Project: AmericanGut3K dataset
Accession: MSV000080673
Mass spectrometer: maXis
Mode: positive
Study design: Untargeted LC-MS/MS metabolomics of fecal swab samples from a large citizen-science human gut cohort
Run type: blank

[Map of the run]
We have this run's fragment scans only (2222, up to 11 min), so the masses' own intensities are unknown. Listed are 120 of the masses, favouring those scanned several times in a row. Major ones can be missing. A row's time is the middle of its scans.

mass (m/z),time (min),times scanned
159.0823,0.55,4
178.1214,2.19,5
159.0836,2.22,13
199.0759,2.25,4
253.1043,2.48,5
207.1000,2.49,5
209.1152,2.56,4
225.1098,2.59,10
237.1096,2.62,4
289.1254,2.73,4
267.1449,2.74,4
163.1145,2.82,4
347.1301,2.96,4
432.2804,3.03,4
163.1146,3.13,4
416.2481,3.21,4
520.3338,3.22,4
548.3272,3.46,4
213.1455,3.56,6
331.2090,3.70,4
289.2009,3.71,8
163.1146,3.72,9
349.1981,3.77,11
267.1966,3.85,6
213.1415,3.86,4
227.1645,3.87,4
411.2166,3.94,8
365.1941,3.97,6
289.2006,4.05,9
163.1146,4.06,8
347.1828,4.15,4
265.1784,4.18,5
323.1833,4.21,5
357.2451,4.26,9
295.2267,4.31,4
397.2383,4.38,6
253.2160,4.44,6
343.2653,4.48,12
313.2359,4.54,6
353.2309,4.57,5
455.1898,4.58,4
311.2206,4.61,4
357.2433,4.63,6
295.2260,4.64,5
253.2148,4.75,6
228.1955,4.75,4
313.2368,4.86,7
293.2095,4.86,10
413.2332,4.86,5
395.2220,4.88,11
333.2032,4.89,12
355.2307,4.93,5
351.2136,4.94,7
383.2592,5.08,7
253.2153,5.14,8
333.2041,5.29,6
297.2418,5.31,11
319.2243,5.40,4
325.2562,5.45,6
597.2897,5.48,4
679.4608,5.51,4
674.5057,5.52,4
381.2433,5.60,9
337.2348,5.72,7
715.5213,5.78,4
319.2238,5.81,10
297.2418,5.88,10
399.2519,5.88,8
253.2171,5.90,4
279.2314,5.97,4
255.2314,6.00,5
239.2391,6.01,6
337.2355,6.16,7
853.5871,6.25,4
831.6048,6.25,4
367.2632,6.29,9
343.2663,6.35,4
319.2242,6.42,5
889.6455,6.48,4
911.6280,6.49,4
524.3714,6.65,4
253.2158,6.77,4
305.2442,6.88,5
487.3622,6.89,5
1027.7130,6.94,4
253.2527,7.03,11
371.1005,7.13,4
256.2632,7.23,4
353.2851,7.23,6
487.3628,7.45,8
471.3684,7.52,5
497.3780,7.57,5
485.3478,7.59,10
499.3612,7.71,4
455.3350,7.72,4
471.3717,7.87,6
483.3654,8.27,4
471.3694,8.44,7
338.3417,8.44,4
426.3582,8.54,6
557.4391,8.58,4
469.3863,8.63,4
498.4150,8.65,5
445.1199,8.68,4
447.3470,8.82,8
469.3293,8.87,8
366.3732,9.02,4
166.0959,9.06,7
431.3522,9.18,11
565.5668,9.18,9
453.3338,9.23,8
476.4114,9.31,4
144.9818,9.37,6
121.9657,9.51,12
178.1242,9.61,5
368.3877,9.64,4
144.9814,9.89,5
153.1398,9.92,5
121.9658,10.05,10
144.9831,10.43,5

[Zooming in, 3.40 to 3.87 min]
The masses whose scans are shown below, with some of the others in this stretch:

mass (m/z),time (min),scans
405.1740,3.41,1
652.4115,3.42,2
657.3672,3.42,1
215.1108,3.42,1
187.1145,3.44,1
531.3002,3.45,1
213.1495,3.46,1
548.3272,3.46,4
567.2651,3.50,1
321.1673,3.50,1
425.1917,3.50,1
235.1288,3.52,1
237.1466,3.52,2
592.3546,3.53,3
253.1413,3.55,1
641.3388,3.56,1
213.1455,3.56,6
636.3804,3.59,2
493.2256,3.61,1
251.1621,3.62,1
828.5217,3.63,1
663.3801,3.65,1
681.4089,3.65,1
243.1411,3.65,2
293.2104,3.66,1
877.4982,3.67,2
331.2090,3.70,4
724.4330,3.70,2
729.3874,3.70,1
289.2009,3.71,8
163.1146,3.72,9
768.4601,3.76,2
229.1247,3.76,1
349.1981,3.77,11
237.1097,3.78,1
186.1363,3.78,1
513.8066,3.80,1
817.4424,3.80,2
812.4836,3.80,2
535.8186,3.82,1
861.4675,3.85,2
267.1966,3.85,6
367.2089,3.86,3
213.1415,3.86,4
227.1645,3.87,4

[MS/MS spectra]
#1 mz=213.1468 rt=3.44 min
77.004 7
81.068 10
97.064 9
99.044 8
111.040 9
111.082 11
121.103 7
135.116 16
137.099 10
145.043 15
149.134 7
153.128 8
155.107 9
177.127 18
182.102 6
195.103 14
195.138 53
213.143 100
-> Low-mass fragments fit 155.107 C9H15O2+, 99.044 C5H7O2+. No confident formula. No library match.

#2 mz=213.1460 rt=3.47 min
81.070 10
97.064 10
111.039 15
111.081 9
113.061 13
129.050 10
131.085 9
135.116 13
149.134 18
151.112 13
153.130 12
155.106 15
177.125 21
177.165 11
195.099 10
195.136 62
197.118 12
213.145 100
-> Mass differences fit H2O to 195.136, 2 H2O to 177.125. Low-mass fragments fit 135.116 C10H15+. Formula candidates: C10H22NaO3+, score 0.14. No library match.

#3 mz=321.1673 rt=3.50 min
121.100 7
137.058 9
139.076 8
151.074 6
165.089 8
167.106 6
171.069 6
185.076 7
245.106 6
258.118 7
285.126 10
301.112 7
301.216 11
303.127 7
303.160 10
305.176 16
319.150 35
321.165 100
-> Low-mass fragments fit 121.100 C9H13+. No confident formula. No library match.

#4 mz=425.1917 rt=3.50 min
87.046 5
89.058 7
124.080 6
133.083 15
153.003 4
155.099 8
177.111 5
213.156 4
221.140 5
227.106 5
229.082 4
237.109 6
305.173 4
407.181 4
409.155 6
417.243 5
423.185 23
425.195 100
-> Mass differences fit H2O to 407.181. No confident formula. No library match.

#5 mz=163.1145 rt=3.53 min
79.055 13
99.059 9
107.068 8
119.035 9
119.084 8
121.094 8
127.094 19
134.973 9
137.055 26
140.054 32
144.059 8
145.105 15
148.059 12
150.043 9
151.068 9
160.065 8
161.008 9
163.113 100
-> Mass differences fit 2 H2O to 127.094. Low-mass fragments fit 79.055 C6H7+. No confident formula. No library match.

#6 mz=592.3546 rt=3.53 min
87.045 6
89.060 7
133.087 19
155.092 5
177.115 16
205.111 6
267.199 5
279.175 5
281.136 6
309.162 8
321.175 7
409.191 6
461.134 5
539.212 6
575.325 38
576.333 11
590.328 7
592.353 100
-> Mass differences fit NH3 to 575.325. Ion formula probably C25H54NO14+. This scan alone may not settle the call.

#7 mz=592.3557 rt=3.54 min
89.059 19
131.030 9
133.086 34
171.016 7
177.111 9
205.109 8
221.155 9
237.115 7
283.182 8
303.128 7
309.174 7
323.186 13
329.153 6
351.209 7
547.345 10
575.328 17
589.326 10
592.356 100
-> Mass differences fit NH3 to 575.328. Low-mass fragments fit 89.059 C4H9O2+. Possible markers: 89.059 (polyethylene glycol unit). No confident formula. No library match.

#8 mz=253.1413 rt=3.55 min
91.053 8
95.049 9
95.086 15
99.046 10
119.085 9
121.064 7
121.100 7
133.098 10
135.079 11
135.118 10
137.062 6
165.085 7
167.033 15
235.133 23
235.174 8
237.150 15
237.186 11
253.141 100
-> Low-mass fragments fit 121.100 C9H13+, 119.085 C9H11+. No confident formula. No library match.

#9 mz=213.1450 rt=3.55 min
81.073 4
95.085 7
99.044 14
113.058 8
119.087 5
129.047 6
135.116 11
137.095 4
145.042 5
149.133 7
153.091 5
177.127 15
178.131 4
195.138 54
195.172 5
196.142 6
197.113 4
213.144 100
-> No confident formula. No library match.

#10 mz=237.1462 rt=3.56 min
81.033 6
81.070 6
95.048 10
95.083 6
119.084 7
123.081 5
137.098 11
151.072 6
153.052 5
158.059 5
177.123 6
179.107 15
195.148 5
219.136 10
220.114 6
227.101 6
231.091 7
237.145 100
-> Mass differences fit H2O to 219.136. Ion formula probably C12H22NaO3+.

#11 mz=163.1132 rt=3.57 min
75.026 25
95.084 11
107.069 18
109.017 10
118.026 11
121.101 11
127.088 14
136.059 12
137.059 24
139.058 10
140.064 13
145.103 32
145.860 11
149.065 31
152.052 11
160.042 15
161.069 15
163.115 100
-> Mass differences fit H2O to 145.103, C2H2O to 121.101. Low-mass fragments fit 121.101 C9H13+. No confident formula. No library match.

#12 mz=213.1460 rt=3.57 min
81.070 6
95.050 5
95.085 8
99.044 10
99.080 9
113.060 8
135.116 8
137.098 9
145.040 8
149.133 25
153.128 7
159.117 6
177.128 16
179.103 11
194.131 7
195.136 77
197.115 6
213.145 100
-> Low-mass fragments fit 135.116 C10H15+. No confident formula. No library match.

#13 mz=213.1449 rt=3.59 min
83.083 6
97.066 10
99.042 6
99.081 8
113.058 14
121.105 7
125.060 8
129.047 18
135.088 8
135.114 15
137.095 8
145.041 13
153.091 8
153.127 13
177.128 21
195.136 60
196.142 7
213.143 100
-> No confident formula. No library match.

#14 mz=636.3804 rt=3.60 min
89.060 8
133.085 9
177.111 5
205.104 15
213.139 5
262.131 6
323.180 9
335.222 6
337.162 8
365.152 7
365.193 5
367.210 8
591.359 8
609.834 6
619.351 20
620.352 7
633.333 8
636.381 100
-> Mass differences fit NH3 to 619.351, CH3NO to 591.359. Ion formula probably C27H58NO15+. This scan alone may not settle the call.

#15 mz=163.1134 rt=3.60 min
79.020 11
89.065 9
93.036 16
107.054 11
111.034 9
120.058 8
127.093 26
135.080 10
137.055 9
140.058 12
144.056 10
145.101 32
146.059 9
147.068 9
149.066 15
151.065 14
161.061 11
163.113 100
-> Mass differences fit 2 H2O to 127.093. Low-mass fragments fit 145.101 C11H13+. No confident formula. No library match.

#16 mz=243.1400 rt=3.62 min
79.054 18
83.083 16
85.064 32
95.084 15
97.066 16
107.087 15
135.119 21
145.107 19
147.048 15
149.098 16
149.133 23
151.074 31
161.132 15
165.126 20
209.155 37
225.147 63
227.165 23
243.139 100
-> Low-mass fragments fit 79.054 C6H7+. No confident formula. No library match.

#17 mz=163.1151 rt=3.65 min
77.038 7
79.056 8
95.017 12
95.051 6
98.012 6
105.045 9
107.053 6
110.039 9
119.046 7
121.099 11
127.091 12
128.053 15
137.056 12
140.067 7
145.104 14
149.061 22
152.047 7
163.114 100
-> Mass differences fit H2O to 145.104, C4H8 to 107.053, C5H8 to 95.051. No confident formula. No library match.

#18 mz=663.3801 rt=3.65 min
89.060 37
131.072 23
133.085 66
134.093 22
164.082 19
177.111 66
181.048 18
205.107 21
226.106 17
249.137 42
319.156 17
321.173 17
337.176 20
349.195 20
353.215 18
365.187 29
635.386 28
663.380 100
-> Mass differences fit CO to 635.386. Low-mass fragments fit 89.060 C4H9O2+. Possible markers: 89.060 (polyethylene glycol unit). No confident formula. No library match.

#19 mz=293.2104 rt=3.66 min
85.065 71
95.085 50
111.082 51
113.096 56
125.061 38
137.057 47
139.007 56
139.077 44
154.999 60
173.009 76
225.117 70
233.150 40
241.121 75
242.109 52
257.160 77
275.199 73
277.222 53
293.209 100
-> Mass differences fit H2O to 275.199. Ion formula probably C18H29O3+.

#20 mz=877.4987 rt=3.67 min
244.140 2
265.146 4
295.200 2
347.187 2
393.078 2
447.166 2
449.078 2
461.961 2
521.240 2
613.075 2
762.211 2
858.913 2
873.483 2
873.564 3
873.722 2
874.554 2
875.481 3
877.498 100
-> Ion formula probably C38H78NaO20+. This ion alone may not settle the call.

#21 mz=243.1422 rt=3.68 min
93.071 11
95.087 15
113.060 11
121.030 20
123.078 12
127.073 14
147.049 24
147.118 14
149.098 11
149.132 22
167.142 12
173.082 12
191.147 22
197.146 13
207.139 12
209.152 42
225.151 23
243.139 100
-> Low-mass fragments fit 149.132 C11H17+, 113.060 C6H9O2+. No confident formula. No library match.

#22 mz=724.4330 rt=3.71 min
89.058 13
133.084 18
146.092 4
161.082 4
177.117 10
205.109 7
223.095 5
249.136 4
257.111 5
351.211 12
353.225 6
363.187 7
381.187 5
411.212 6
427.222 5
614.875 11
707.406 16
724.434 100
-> Mass differences fit NH3 to 707.406. Ion formula probably C31H66NO17+. This scan alone may not settle the call.

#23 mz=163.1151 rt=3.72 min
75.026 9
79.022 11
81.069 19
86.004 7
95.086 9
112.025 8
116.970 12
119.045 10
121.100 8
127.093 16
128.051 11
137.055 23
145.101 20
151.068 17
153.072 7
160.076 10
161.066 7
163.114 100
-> Mass differences fit 2 H2O to 127.093. No confident formula. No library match.

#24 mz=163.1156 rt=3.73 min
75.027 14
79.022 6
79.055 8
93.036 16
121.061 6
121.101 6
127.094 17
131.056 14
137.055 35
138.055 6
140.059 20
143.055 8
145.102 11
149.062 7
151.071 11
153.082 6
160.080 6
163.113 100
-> Mass differences fit 2 H2O to 127.094. No confident formula. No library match.

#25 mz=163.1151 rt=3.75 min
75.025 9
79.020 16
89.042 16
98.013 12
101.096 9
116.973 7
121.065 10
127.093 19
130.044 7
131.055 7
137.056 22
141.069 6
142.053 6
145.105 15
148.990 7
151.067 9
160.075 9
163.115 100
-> Mass differences fit H2O to 145.105, 2 H2O to 127.093. Low-mass fragments fit 101.096 C6H13O+. No confident formula. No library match.

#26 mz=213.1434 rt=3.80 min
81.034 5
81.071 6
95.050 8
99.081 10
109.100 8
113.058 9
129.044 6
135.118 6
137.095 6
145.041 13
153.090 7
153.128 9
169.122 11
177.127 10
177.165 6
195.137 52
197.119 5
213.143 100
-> No confident formula. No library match.

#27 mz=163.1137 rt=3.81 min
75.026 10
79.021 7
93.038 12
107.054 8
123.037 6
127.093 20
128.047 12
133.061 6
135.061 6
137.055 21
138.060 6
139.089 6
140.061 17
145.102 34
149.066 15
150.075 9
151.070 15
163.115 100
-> Mass differences fit H2O to 145.102, 2 H2O to 127.093. No confident formula. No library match.

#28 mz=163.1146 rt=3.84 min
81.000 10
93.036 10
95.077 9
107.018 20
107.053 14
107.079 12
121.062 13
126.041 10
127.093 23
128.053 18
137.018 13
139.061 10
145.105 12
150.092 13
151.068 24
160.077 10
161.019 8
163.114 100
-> Mass differences fit H2O to 145.105, 2 H2O to 127.093, C4H8 to 107.053. No confident formula. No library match.

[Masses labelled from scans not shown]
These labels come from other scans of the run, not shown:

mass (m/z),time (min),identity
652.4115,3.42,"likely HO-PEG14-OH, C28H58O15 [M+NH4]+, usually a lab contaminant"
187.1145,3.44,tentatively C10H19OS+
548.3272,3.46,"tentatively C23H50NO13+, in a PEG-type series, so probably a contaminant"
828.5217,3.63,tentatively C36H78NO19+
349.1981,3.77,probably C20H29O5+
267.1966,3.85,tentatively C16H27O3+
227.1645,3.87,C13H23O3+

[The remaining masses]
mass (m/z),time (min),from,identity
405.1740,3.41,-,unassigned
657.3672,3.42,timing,"probably [M+Na]+ of the molecule that gives 652.4115 (likely HO-PEG14-OH), usually a lab contaminant"
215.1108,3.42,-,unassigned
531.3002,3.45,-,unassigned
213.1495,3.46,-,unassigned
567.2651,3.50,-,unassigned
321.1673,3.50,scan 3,unassigned
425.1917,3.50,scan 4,unassigned
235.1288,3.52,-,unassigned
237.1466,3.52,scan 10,tentatively C12H22NaO3+
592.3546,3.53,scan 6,"tentatively C25H54NO14+, in a PEG-type series, so probably a contaminant"
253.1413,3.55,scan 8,unassigned
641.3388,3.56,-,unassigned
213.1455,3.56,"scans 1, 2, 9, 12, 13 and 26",unassigned
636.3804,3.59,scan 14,"tentatively C27H58NO15+, in a PEG-type series, so probably a contaminant"
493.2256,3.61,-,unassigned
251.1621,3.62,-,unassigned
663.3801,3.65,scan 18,unassigned
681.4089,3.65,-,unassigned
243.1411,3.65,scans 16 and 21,unassigned
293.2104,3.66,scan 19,tentatively C18H29O3+
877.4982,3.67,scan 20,tentatively C38H78NaO20+
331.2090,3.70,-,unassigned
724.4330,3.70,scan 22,tentatively C31H66NO17+
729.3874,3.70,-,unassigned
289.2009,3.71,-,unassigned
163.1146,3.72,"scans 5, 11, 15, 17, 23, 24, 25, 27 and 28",unassigned
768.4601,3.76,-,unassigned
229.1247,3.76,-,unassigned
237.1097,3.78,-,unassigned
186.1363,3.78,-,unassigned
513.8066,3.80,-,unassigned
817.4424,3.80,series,"probably a PEG-type polymer or detergent, one of a series with steps of C2H4O"
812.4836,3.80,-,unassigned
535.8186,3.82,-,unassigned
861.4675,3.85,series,"probably a PEG-type polymer or detergent, one of a series with steps of C2H4O"
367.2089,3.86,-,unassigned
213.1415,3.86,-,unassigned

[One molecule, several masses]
- At 3.42 min, 2 masses probably come from one molecule, likely HO-PEG14-OH (C28H58O15), usually a lab contaminant: 652.4115 [M+NH4]+ and 657.3672 [M+Na]+.